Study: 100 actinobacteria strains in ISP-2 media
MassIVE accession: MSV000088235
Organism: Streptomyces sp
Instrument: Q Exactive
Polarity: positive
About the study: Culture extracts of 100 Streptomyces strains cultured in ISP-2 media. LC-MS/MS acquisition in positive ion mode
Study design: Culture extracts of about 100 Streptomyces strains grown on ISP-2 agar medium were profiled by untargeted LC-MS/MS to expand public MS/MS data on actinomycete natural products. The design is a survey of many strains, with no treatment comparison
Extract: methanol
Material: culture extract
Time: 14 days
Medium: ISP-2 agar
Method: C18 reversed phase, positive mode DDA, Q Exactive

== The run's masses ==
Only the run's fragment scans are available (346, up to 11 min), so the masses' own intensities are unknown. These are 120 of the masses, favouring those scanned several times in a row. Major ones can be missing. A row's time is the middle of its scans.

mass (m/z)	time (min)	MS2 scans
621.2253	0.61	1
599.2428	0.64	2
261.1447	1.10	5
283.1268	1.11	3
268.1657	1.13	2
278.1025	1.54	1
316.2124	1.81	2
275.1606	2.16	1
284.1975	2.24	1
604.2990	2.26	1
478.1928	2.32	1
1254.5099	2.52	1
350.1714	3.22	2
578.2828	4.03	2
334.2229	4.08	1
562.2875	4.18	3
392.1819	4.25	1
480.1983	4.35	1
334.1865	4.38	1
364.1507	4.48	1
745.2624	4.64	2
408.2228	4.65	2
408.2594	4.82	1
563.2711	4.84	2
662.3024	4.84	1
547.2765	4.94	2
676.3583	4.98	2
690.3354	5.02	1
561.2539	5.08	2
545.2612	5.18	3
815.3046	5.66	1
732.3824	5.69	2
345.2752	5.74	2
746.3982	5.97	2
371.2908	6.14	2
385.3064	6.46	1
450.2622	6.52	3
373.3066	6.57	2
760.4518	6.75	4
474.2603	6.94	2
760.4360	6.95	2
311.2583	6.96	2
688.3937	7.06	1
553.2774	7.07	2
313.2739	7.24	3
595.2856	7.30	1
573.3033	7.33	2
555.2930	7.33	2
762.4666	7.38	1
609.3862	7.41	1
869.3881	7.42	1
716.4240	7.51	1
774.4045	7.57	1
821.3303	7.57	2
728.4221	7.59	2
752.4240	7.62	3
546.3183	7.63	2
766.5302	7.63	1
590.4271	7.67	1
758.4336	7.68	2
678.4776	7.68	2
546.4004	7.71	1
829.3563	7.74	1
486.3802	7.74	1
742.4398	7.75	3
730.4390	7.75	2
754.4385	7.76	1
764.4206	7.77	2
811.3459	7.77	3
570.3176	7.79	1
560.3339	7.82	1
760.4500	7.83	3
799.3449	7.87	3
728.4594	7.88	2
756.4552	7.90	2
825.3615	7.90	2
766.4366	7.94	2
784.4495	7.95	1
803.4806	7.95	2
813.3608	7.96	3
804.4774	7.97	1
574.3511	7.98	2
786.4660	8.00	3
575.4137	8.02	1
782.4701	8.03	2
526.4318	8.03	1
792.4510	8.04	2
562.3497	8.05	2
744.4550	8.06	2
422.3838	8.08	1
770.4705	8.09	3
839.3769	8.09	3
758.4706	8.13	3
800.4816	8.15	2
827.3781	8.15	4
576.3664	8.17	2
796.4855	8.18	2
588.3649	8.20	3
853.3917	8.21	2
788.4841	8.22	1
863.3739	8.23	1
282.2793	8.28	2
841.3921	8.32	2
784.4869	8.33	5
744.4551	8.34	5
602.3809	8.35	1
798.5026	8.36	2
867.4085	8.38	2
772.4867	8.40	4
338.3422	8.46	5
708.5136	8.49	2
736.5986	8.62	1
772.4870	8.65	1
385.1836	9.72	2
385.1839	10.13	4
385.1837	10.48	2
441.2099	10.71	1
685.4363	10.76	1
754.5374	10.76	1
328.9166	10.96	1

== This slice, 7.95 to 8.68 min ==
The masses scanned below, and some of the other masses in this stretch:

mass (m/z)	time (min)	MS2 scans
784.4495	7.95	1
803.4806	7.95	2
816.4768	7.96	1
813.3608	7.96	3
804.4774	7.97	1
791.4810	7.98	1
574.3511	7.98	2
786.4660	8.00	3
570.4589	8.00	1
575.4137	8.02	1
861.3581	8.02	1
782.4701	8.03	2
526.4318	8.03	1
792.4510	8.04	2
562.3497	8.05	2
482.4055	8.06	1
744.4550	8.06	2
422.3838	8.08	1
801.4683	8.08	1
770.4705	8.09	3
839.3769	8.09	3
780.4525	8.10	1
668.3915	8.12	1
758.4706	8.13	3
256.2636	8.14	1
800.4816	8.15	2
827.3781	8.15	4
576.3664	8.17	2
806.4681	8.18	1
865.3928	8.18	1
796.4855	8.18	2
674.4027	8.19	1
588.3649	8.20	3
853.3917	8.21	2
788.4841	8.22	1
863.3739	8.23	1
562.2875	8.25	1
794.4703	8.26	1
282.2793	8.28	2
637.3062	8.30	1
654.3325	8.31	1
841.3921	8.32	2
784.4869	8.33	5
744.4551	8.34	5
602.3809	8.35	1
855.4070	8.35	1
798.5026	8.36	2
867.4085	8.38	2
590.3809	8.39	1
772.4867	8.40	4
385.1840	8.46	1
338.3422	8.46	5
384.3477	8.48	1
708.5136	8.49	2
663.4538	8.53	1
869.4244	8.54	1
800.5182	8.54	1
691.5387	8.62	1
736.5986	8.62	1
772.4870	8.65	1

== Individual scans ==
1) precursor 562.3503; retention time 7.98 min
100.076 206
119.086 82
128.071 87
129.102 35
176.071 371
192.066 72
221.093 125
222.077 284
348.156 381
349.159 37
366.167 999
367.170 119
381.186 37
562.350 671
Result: Candidate ion formulas, none certain: C30H48N3O7+ 0.57. Top candidate: [M+H]+ of C30H47N3O7. If C30H48N3O7+: assigned ions: 366.167 C17H24N3O6+, 348.156 C17H22N3O5+, 222.077 C11H12NO4+, 221.093 C11H13N2O3+, 192.066 C10H10NO3+, 176.071 C10H10NO2+, 128.071 C6H10NO2+, 119.086 C9H11+, 100.076 C5H10NO+. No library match.

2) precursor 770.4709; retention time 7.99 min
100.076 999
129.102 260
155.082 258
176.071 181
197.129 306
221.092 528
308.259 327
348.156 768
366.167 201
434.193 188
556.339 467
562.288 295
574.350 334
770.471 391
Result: Tentative composition C41H64N5O9+.
Ranked candidates for C41H63N5O9 [M+H]+: CCCCCCCCCCCC=CC(=O)N(O)CCCCC(NC(=O)C1(C)COC(c2ccccc2O)=N1)C(=O)OC(C)CC(=O)NC1CCCCNC1=O (in silico) (10%) | CCCCCCCCCCCC=CC(=O)N(O)CCCCC(NC(=O)C1N=C(c2ccccc2O)OC1C)C(=O)OC(C)CC(=O)NC1CCCCNC1=O (in silico) (3%) | other (87%)
Peak formulas, by exact mass: m/z 100.076 C5H10NO+ | m/z 129.102 C6H13N2O+ | m/z 155.082 C7H11N2O2+ | m/z 176.071 C10H10NO2+ | m/z 197.129 C10H17N2O2+ | m/z 221.092 C11H13N2O3+ | m/z 308.259 C19H34NO2+ | m/z 348.156 C17H22N3O5+ | m/z 366.167 C17H24N3O6+ | m/z 434.193 C21H28N3O7+ | m/z 556.339 C31H46N3O6+ | m/z 562.288 C27H40N5O8+ | m/z 770.471 precursor

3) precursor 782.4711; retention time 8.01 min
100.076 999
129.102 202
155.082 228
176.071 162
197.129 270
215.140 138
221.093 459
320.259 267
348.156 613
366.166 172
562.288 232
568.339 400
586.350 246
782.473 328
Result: Low-mass fragments fit 129.102 C6H13N2O+, 100.076 C5H10NO+. No formula scored well. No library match.

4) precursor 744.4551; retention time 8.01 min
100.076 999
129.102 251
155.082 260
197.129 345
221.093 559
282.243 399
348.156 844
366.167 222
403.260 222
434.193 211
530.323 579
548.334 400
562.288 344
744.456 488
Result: Ion C39H62N5O9+, likely [M+H]+ of C39H61N5O9; structure open.
Ranked candidates for C39H61N5O9 [M+H]+: CCCCCCCCCCCC(=O)N(O)CCCCC(NC(=O)C1(C)COC(c2ccccc2O)=N1)C(=O)OC(C)CC(=O)NC1CCCCNC1=O (in silico) (10%) | other (90%)
Peak formulas, by exact mass: m/z 100.076 C5H10NO+ | m/z 129.102 C6H13N2O+ | m/z 155.082 C7H11N2O2+ | m/z 197.129 C10H17N2O2+ | m/z 221.093 C11H13N2O3+ | m/z 282.243 C17H32NO2+ | m/z 348.156 C17H22N3O5+ | m/z 366.167 C17H24N3O6+ | m/z 403.260 C23H35N2O4+ | m/z 434.193 C21H28N3O7+ | m/z 530.323 C29H44N3O6+ | m/z 548.334 C29H46N3O7+ | m/z 562.288 C27H40N5O8+ | m/z 744.456 precursor

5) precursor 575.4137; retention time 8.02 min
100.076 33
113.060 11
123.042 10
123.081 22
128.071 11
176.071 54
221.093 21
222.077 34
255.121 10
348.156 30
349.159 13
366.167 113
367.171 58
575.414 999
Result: The ion is C29H60NaO9+. Another ion of the same compound would help confirm this.

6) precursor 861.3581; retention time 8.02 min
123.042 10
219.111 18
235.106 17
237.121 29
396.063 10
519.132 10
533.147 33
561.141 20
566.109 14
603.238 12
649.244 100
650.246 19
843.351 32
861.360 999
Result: Mass differences fit H2O to 843.351. No formula scored well. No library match.

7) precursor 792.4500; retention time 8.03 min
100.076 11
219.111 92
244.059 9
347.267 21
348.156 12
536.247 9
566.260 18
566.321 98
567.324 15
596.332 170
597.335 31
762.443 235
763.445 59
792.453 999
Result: Ion C41H63N5NaO9+, likely [M+Na]+ of C41H63N5O9; structure open.
Ranked candidates for C41H63N5O9 [M+Na]+: CCCCCCCCCCCC=CC(=O)N(O)CCCCC(NC(=O)C1(C)COC(c2ccccc2O)=N1)C(=O)OC(C)CC(=O)NC1CCCCNC1=O (in silico) (11%) | other (89%)
Peak formulas, by exact mass: m/z 100.076 C5H10NO+ | m/z 219.111 C10H16N2NaO2+ | m/z 347.267 C19H36N2NaO2+ | m/z 762.443 C40H61N5NaO8+ loss of CH2O | m/z 792.453 precursor

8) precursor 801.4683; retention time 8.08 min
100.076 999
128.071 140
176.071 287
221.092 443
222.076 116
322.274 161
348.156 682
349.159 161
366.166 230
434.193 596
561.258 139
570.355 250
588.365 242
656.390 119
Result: Low-mass fragments fit 128.071 C6H10NO2+, 100.076 C5H10NO+. No formula scored well. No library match.

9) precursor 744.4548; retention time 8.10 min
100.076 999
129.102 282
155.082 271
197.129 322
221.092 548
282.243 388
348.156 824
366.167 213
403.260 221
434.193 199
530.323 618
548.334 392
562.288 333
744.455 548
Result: Ion C39H62N5O9+, likely [M+H]+ of C39H61N5O9; structure open.
Ranked candidates for C39H61N5O9 [M+H]+: CCCCCCCCCCCC(=O)N(O)CCCCC(NC(=O)C1(C)COC(c2ccccc2O)=N1)C(=O)OC(C)CC(=O)NC1CCCCNC1=O (in silico) (10%) | other (90%)
Peak formulas, by exact mass: m/z 100.076 C5H10NO+ | m/z 129.102 C6H13N2O+ | m/z 155.082 C7H11N2O2+ | m/z 197.129 C10H17N2O2+ | m/z 221.092 C11H13N2O3+ | m/z 282.243 C17H32NO2+ | m/z 348.156 C17H22N3O5+ | m/z 366.167 C17H24N3O6+ | m/z 403.260 C23H35N2O4+ | m/z 434.193 C21H28N3O7+ | m/z 530.323 C29H44N3O6+ | m/z 548.334 C29H46N3O7+ | m/z 562.288 C27H40N5O8+ | m/z 744.455 precursor

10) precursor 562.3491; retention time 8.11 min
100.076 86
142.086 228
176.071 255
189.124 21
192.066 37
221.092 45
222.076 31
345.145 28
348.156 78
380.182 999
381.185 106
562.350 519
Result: Low-mass fragments fit 142.086 C7H12NO2+, 100.076 C5H10NO+. Candidate ion formulas, none certain: C30H48N3O7+ 0.45. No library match.

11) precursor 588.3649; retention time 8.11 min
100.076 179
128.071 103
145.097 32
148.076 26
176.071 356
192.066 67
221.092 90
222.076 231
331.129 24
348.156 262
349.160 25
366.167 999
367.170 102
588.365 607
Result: Candidate ion formulas, none certain: C32H50N3O7+ 0.78. Top candidate: [M+H]+ of C32H49N3O7. If C32H50N3O7+: fragment formulas: 366.167 C17H24N3O6+, 348.156 C17H22N3O5+, 222.076 C11H12NO4+, 221.092 C11H13N2O3+, 192.066 C10H10NO3+, 176.071 C10H10NO2+, 128.071 C6H10NO2+, 100.076 C5H10NO+. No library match.

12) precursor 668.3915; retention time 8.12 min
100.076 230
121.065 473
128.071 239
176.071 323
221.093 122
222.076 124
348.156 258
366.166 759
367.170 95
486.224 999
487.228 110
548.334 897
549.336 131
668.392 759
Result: Low-mass fragments fit 128.071 C6H10NO2+, 121.065 C8H9O+, 100.076 C5H10NO+. No formula scored well. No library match.

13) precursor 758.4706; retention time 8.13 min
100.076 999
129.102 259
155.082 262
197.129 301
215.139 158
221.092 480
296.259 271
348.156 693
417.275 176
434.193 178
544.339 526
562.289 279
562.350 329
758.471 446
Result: Ion C40H64N5O9+, likely [M+H]+ of C40H63N5O9; structure open. This scan alone may not settle the call.
Peak formulas, by exact mass: m/z 100.076 C5H10NO+ | m/z 129.102 C6H13N2O+ | m/z 155.082 C7H11N2O2+ | m/z 197.129 C10H17N2O2+ | m/z 215.139 C10H19N2O3+ | m/z 221.092 C11H13N2O3+ | m/z 296.259 C18H34NO2+ | m/z 348.156 C17H22N3O5+ | m/z 417.275 C24H37N2O4+ | m/z 434.193 C21H28N3O7+ | m/z 544.339 C30H46N3O6+ | m/z 562.289 C27H40N5O8+ | m/z 758.471 precursor

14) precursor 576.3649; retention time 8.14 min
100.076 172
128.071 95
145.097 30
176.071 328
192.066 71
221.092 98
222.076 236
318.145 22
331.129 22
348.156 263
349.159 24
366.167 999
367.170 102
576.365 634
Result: Low-mass fragments fit 128.071 C6H10NO2+, 100.076 C5H10NO+. Candidate ion formulas, none certain: C31H50N3O7+ 0.43. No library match.

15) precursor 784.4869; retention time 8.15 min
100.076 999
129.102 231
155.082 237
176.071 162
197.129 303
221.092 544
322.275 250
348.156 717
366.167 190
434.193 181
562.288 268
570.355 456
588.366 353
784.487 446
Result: Tentative composition C42H66N5O9+.
Peak formulas, by exact mass: m/z 100.076 C5H10NO+ | m/z 129.102 C6H13N2O+ | m/z 155.082 C7H11N2O2+ | m/z 176.071 C10H10NO2+ | m/z 197.129 C10H17N2O2+ | m/z 221.092 C11H13N2O3+ | m/z 322.275 C20H36NO2+ | m/z 348.156 C17H22N3O5+ | m/z 366.167 C17H24N3O6+ | m/z 434.193 C21H28N3O7+ | m/z 562.288 C27H40N5O8+ | m/z 570.355 C32H48N3O6+ | m/z 784.487 precursor

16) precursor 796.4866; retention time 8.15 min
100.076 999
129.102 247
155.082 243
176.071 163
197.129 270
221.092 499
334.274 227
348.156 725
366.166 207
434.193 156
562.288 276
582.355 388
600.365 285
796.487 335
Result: Ion C43H66N5O9+, likely [M+H]+ of C43H65N5O9; structure open.
Peak formulas, by exact mass: m/z 100.076 C5H10NO+ | m/z 129.102 C6H13N2O+ | m/z 155.082 C7H11N2O2+ | m/z 176.071 C10H10NO2+ | m/z 197.129 C10H17N2O2+ | m/z 221.092 C11H13N2O3+ | m/z 334.274 C21H36NO2+ | m/z 348.156 C17H22N3O5+ | m/z 366.166 C17H24N3O6+ | m/z 582.355 C33H48N3O6+ | m/z 796.487 precursor

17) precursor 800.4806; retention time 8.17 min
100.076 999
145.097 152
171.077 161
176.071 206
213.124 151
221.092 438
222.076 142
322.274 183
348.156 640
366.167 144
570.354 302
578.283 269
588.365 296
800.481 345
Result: Ion C42H66N5O10+, likely [M+H]+ of C42H65N5O10; structure open.
Peak formulas, by exact mass: m/z 100.076 C5H10NO+ | m/z 145.097 C6H13N2O2+ | m/z 171.077 C7H11N2O3+ | m/z 176.071 C10H10NO2+ | m/z 213.124 C10H17N2O3+ | m/z 221.092 C11H13N2O3+ | m/z 322.274 C20H36NO2+ | m/z 348.156 C17H22N3O5+ | m/z 366.167 C17H24N3O6+ | m/z 570.354 C32H48N3O6+ | m/z 578.283 C27H40N5O9+ | m/z 800.481 precursor

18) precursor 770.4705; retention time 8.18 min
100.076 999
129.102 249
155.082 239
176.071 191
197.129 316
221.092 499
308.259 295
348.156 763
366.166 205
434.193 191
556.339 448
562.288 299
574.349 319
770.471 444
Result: Comes out with scan 7, and the two masses fit one molecule, C41H63N5O9, as [M+Na]+ there and [M+H]+ here. So this ion is probably C41H64N5O9+.
Ranked candidates for C41H63N5O9 [M+H]+: CCCCCCCCCCCC=CC(=O)N(O)CCCCC(NC(=O)C1(C)COC(c2ccccc2O)=N1)C(=O)OC(C)CC(=O)NC1CCCCNC1=O (in silico) (10%) | CCCCCCCCCCCC=CC(=O)N(O)CCCCC(NC(=O)C1N=C(c2ccccc2O)OC1C)C(=O)OC(C)CC(=O)NC1CCCCNC1=O (in silico) (3%) | other (87%)
Peak formulas, by exact mass: m/z 100.076 C5H10NO+ | m/z 129.102 C6H13N2O+ | m/z 155.082 C7H11N2O2+ | m/z 176.071 C10H10NO2+ | m/z 197.129 C10H17N2O2+ | m/z 221.092 C11H13N2O3+ | m/z 308.259 C19H34NO2+ | m/z 348.156 C17H22N3O5+ | m/z 366.166 C17H24N3O6+ | m/z 434.193 C21H28N3O7+ | m/z 556.339 C31H46N3O6+ | m/z 562.288 C27H40N5O8+ | m/z 574.349 C31H48N3O7+ | m/z 770.471 precursor

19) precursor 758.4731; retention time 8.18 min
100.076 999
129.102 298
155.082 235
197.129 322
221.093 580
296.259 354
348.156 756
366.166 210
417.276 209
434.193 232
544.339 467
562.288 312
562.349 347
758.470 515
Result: Tentative composition C40H64N5O9+. This scan alone may not settle the call.
Peak formulas, by exact mass: m/z 100.076 C5H10NO+ | m/z 129.102 C6H13N2O+ | m/z 155.082 C7H11N2O2+ | m/z 197.129 C10H17N2O2+ | m/z 221.093 C11H13N2O3+ | m/z 296.259 C18H34NO2+ | m/z 348.156 C17H22N3O5+ | m/z 366.166 C17H24N3O6+ | m/z 417.276 C24H37N2O4+ | m/z 434.193 C21H28N3O7+ | m/z 544.339 C30H46N3O6+ | m/z 562.288 C27H40N5O8+ | m/z 562.349 C30H48N3O7+ | m/z 758.470 precursor

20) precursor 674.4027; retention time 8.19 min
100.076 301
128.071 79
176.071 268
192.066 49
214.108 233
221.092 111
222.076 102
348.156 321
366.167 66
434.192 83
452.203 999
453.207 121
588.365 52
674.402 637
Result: Low-mass fragments fit 128.071 C6H10NO2+, 100.076 C5H10NO+. No formula scored well. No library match.

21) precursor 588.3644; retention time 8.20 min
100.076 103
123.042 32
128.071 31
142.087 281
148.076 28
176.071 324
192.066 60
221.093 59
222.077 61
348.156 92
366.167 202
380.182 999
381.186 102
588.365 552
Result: Low-mass fragments fit 142.087 C7H12NO2+, 100.076 C5H10NO+. Candidate ion formulas, none certain: C32H50N3O7+ 0.35. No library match.

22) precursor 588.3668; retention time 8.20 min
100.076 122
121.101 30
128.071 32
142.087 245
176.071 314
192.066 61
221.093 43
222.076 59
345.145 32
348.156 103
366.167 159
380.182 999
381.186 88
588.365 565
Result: Low-mass fragments fit 142.087 C7H12NO2+, 100.076 C5H10NO+. No formula scored well. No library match.

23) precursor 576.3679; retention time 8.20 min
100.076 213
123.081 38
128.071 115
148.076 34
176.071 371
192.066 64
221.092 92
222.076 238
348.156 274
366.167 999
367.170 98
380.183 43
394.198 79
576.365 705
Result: Low-mass fragments fit 128.071 C6H10NO2+, 100.076 C5H10NO+. No formula scored well. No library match.

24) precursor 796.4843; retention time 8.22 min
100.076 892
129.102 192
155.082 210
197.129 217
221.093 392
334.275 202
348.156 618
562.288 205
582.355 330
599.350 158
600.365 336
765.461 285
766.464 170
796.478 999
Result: Low-mass fragments fit 129.102 C6H13N2O+, 100.076 C5H10NO+. No formula scored well. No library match.

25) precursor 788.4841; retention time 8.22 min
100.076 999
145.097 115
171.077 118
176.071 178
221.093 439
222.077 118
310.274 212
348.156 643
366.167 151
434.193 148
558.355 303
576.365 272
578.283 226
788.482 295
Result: Low-mass fragments fit 100.076 C5H10NO+. No formula scored well. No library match.

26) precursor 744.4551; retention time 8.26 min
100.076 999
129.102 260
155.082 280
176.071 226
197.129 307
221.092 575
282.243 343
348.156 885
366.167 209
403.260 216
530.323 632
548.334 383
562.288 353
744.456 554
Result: Ion C39H62N5O9+, likely [M+H]+ of C39H61N5O9; structure open.
Ranked candidates for C39H61N5O9 [M+H]+: CCCCCCCCCCCC(=O)N(O)CCCCC(NC(=O)C1(C)COC(c2ccccc2O)=N1)C(=O)OC(C)CC(=O)NC1CCCCNC1=O (in silico) (10%) | other (90%)
Peak formulas, by exact mass: m/z 100.076 C5H10NO+ | m/z 129.102 C6H13N2O+ | m/z 155.082 C7H11N2O2+ | m/z 176.071 C10H10NO2+ | m/z 197.129 C10H17N2O2+ | m/z 221.092 C11H13N2O3+ | m/z 282.243 C17H32NO2+ | m/z 348.156 C17H22N3O5+ | m/z 366.167 C17H24N3O6+ | m/z 403.260 C23H35N2O4+ | m/z 530.323 C29H44N3O6+ | m/z 548.334 C29H46N3O7+ | m/z 562.288 C27H40N5O8+ | m/z 744.456 precursor

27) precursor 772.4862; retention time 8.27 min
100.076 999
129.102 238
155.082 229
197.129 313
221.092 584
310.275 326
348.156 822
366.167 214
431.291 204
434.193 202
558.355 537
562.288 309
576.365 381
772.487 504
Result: Tentative composition C41H66N5O9+.
Ranked candidates for C41H65N5O9 [M+H]+: CCCCCCCCCCCCCC(=O)N(O)CCCCC(NC(=O)C1(C)COC(c2ccccc2O)=N1)C(=O)OC(C)CC(=O)NC1CCCCNC1=O (in silico) (14%) | other (86%)
Peak formulas, by exact mass: m/z 100.076 C5H10NO+ | m/z 129.102 C6H13N2O+ | m/z 155.082 C7H11N2O2+ | m/z 197.129 C10H17N2O2+ | m/z 221.092 C11H13N2O3+ | m/z 310.275 C19H36NO2+ | m/z 348.156 C17H22N3O5+ | m/z 366.167 C17H24N3O6+ | m/z 431.291 C25H39N2O4+ | m/z 434.193 C21H28N3O7+ | m/z 558.355 C31H48N3O6+ | m/z 562.288 C27H40N5O8+ | m/z 772.487 precursor

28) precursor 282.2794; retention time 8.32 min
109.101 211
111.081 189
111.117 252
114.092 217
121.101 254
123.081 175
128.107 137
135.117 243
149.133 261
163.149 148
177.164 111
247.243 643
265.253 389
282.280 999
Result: A weak lead: FA 18:1 amide, C18H35NO, [M+H]+.
Peak formulas, by exact mass: m/z 109.101 C8H13+ | m/z 111.081 C7H11O+ | m/z 111.117 C8H15+ | m/z 114.092 C6H12NO+ | m/z 121.101 C9H13+ | m/z 123.081 C8H11O+ | m/z 128.107 C7H14NO+ | m/z 135.117 C10H15+ | m/z 149.133 C11H17+ | m/z 247.243 C18H31+ loss of H2O + NH3 | m/z 265.253 C18H33O+ loss of NH3 | m/z 282.280 precursor

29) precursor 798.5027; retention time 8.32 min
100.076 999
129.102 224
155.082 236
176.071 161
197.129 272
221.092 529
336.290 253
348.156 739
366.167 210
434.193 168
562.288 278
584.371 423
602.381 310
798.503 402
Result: Tentative composition C43H68N5O9+. This scan alone may not settle the call.
Peak formulas, by exact mass: m/z 100.076 C5H10NO+ | m/z 129.102 C6H13N2O+ | m/z 155.082 C7H11N2O2+ | m/z 176.071 C10H10NO2+ | m/z 197.129 C10H17N2O2+ | m/z 221.092 C11H13N2O3+ | m/z 336.290 C21H38NO2+ | m/z 348.156 C17H22N3O5+ | m/z 366.167 C17H24N3O6+ | m/z 434.193 C21H28N3O7+ | m/z 562.288 C27H40N5O8+ | m/z 584.371 C33H50N3O6+ | m/z 798.503 precursor

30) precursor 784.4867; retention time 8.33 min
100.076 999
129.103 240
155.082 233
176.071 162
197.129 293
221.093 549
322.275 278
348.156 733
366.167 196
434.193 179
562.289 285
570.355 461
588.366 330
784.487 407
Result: Tentative composition C42H66N5O9+.
Peak formulas, by exact mass: m/z 100.076 C5H10NO+ | m/z 129.103 C6H13N2O+ | m/z 155.082 C7H11N2O2+ | m/z 176.071 C10H10NO2+ | m/z 197.129 C10H17N2O2+ | m/z 221.093 C11H13N2O3+ | m/z 322.275 C20H36NO2+ | m/z 348.156 C17H22N3O5+ | m/z 366.167 C17H24N3O6+ | m/z 434.193 C21H28N3O7+ | m/z 562.289 C27H40N5O8+ | m/z 570.355 C32H48N3O6+ | m/z 784.487 precursor

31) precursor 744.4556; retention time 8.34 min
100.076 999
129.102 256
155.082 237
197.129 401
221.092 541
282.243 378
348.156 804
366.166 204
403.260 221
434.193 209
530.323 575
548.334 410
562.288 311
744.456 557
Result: Ion C39H62N5O9+, likely [M+H]+ of C39H61N5O9; structure open.
Ranked candidates for C39H61N5O9 [M+H]+: CCCCCCCCCCCC(=O)N(O)CCCCC(NC(=O)C1(C)COC(c2ccccc2O)=N1)C(=O)OC(C)CC(=O)NC1CCCCNC1=O (in silico) (10%) | other (90%)
Peak formulas, by exact mass: m/z 100.076 C5H10NO+ | m/z 129.102 C6H13N2O+ | m/z 155.082 C7H11N2O2+ | m/z 197.129 C10H17N2O2+ | m/z 221.092 C11H13N2O3+ | m/z 282.243 C17H32NO2+ | m/z 348.156 C17H22N3O5+ | m/z 366.166 C17H24N3O6+ | m/z 403.260 C23H35N2O4+ | m/z 434.193 C21H28N3O7+ | m/z 530.323 C29H44N3O6+ | m/z 548.334 C29H46N3O7+ | m/z 562.288 C27H40N5O8+ | m/z 744.456 precursor

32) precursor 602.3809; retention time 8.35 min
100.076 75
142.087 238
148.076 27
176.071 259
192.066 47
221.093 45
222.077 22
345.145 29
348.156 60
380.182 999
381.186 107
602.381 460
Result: Low-mass fragments fit 142.087 C7H12NO2+, 100.076 C5H10NO+. Candidate ion formulas, none certain: C33H52N3O7+ 0.25. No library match.

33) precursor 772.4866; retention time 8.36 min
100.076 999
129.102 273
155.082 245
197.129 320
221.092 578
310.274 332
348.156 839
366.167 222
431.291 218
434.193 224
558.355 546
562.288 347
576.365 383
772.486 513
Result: Tentative composition C41H66N5O9+.
Ranked candidates for C41H65N5O9 [M+H]+: CCCCCCCCCCCCCC(=O)N(O)CCCCC(NC(=O)C1(C)COC(c2ccccc2O)=N1)C(=O)OC(C)CC(=O)NC1CCCCNC1=O (in silico) (14%) | other (86%)
Peak formulas, by exact mass: m/z 100.076 C5H10NO+ | m/z 129.102 C6H13N2O+ | m/z 155.082 C7H11N2O2+ | m/z 197.129 C10H17N2O2+ | m/z 221.092 C11H13N2O3+ | m/z 310.274 C19H36NO2+ | m/z 348.156 C17H22N3O5+ | m/z 366.167 C17H24N3O6+ | m/z 431.291 C25H39N2O4+ | m/z 434.193 C21H28N3O7+ | m/z 558.355 C31H48N3O6+ | m/z 562.288 C27H40N5O8+ | m/z 772.486 precursor

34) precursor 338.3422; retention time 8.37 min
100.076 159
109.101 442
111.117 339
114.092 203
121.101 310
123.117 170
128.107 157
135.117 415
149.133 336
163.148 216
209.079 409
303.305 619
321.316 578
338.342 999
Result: Tentative: FA 22:1 amide (C22H43NO, [M+H]+). Class: fatty acid amide.
Peak formulas, by exact mass: m/z 100.076 C5H10NO+ | m/z 109.101 C8H13+ | m/z 111.117 C8H15+ | m/z 114.092 C6H12NO+ | m/z 121.101 C9H13+ | m/z 123.117 C9H15+ | m/z 128.107 C7H14NO+ | m/z 135.117 C10H15+ | m/z 149.133 C11H17+ | m/z 163.148 C12H19+ | m/z 303.305 C22H39+ loss of H2O + NH3 | m/z 321.316 C22H41O+ loss of NH3 | m/z 338.342 precursor

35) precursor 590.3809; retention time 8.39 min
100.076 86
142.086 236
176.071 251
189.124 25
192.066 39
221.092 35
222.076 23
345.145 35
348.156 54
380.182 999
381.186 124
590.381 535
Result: Tentatively CCCCCCCCCCCCCC(=O)N(O)CCCCC(NC(=O)C1(C)COC(c2ccccc2O)=N1)C(=O)OC or a related isomer (C32H51N3O7, [M+H]+). Class: Carboxylic acids and derivatives.
Ranked candidates for C32H51N3O7 [M+H]+: CCCCCCCCCCCCCC(=O)N(O)CCCCC(NC(=O)C1(C)COC(c2ccccc2O)=N1)C(=O)OC (12%) | other (88%)
Peak formulas, by exact mass: m/z 100.076 C5H10NO+ | m/z 142.086 C7H12NO2+ | m/z 176.071 C10H10NO2+ | m/z 348.156 C17H22N3O5+ | m/z 380.182 C18H26N3O6+ | m/z 590.381 precursor

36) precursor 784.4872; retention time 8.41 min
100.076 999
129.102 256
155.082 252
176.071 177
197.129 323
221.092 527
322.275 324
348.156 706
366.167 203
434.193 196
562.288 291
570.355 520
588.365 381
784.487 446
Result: Tentative composition C42H66N5O9+.
Peak formulas, by exact mass: m/z 100.076 C5H10NO+ | m/z 129.102 C6H13N2O+ | m/z 155.082 C7H11N2O2+ | m/z 176.071 C10H10NO2+ | m/z 197.129 C10H17N2O2+ | m/z 221.092 C11H13N2O3+ | m/z 322.275 C20H36NO2+ | m/z 348.156 C17H22N3O5+ | m/z 366.167 C17H24N3O6+ | m/z 434.193 C21H28N3O7+ | m/z 562.288 C27H40N5O8+ | m/z 570.355 C32H48N3O6+ | m/z 784.487 precursor

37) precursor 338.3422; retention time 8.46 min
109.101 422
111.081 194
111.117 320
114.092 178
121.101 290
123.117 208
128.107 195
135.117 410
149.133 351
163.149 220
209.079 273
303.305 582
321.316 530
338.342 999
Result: [M+H]+ of C22H43NO. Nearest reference: FA 22:1 amide; the fit is partial. The chain is known only by its carbons and double bonds. (fatty acid amide).
Peak formulas, by exact mass: m/z 109.101 C8H13+ | m/z 111.117 C8H15+ | m/z 114.092 C6H12NO+ | m/z 121.101 C9H13+ | m/z 123.117 C9H15+ | m/z 128.107 C7H14NO+ | m/z 135.117 C10H15+ | m/z 149.133 C11H17+ | m/z 163.149 C12H19+ | m/z 303.305 C22H39+ loss of H2O + NH3 | m/z 321.316 C22H41O+ loss of NH3 | m/z 338.342 precursor

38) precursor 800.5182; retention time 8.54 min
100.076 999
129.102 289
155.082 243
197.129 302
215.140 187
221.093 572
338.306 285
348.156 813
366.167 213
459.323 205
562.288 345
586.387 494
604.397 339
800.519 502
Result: Low-mass fragments fit 129.102 C6H13N2O+, 100.076 C5H10NO+. No formula scored well. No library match.

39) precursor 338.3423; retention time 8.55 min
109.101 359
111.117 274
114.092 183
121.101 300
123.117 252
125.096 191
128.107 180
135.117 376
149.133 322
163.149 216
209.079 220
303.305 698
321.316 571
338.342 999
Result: Level 3: C22H43NO | [M+H]+ | FA 22:1 amide or isomer. Double-bond position and branching are not determined.
Peak formulas, by exact mass: m/z 109.101 C8H13+ | m/z 111.117 C8H15+ | m/z 114.092 C6H12NO+ | m/z 121.101 C9H13+ | m/z 123.117 C9H15+ | m/z 128.107 C7H14NO+ | m/z 135.117 C10H15+ | m/z 149.133 C11H17+ | m/z 163.149 C12H19+ | m/z 303.305 C22H39+ loss of H2O + NH3 | m/z 321.316 C22H41O+ loss of NH3 | m/z 338.342 precursor

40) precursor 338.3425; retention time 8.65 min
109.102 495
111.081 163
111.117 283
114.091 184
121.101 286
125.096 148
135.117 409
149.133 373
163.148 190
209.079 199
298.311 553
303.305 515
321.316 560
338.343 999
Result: C22H43NO, [M+H]+: FA 22:1 amide or an isomer (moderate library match). The chain is known only by its carbons and double bonds.
Peak formulas, by exact mass: m/z 109.102 C8H13+ | m/z 111.117 C8H15+ | m/z 114.091 C6H12NO+ | m/z 121.101 C9H13+ | m/z 125.096 C8H13O+ | m/z 135.117 C10H15+ | m/z 149.133 C11H17+ | m/z 163.148 C12H19+ | m/z 303.305 C22H39+ loss of H2O + NH3 | m/z 321.316 C22H41O+ loss of NH3 | m/z 338.343 precursor

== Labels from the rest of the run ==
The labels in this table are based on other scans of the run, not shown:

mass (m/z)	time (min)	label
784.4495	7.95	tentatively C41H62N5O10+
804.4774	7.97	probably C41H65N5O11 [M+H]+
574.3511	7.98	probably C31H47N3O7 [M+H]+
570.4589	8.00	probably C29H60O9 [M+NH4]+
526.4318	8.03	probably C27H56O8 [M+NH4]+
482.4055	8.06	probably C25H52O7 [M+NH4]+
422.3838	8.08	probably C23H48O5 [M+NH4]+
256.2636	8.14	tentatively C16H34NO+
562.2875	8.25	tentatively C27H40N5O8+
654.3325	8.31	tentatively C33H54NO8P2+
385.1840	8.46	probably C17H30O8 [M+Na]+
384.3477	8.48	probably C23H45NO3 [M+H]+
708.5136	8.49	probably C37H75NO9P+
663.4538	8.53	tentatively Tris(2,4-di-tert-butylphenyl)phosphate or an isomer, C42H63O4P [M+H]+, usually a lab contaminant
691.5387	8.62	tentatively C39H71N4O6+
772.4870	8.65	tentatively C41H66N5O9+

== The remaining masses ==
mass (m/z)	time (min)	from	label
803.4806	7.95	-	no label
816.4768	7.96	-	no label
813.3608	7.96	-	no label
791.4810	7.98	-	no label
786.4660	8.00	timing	probably [M+H-H2O]+ of the molecule that gives 804.4774 (C41H65N5O11)
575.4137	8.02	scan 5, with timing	probably [M+Na]+ of the molecule that gives 570.4589 (C29H60O9)
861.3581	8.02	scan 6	no label
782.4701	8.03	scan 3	no label
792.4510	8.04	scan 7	probably C41H63N5O9 [M+Na]+
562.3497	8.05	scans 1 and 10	no label
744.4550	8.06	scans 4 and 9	probably C39H61N5O9 [M+H]+
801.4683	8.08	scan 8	no label
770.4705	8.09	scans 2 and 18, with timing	probably [M+H]+ of the molecule that gives 792.4510 (C41H63N5O9)
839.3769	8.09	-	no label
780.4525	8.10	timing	probably [M+Na]+ of the molecule that gives 758.4706 (C40H63N5O9)
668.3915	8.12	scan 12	no label
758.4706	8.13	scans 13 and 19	probably C40H63N5O9 [M+H]+
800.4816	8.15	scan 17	probably C42H65N5O10 [M+H]+
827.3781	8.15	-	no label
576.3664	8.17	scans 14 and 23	no label
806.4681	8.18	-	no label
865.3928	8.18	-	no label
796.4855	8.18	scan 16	probably C43H65N5O9 [M+H]+
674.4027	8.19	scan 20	no label
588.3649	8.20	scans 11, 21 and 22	no label
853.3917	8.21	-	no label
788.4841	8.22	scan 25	no label
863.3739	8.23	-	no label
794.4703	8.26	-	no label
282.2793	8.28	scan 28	tentatively FA 18:1 amide, C18H35NO [M+H]+, usually a lab contaminant
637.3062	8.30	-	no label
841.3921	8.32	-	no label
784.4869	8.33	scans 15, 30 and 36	tentatively C42H66N5O9+
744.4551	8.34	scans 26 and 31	probably C39H61N5O9 [M+H]+
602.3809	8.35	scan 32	no label
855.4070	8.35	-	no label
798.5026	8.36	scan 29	tentatively C43H68N5O9+
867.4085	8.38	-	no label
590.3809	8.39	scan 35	tentatively CCCCCCCCCCCCCC(=O)N(O)CCCCC(NC(=O)C1(C)COC(c2ccccc2O)=N1)C(=O)OC or an isomer, C32H51N3O7 [M+H]+
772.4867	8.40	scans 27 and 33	tentatively C41H66N5O9+
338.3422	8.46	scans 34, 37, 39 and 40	tentatively FA 22:1 amide or an isomer, C22H43NO [M+H]+, usually a lab contaminant
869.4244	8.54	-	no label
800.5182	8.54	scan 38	no label
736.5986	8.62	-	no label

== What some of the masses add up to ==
- At 7.97 min, 2 masses probably come from one molecule, C41H65N5O11: 804.4774 [M+H]+ and 786.4660 [M+H-H2O]+.
- At 8.00 min, 2 masses probably come from one molecule, C29H60O9: 570.4589 [M+NH4]+ and 575.4137 [M+Na]+.
- At 8.04 min, 2 masses probably come from one molecule, C41H63N5O9: 792.4510 [M+Na]+ and 770.4705 [M+H]+.
- At 8.13 min, 2 masses probably come from one molecule, C40H63N5O9: 758.4706 [M+H]+ and 780.4525 [M+Na]+.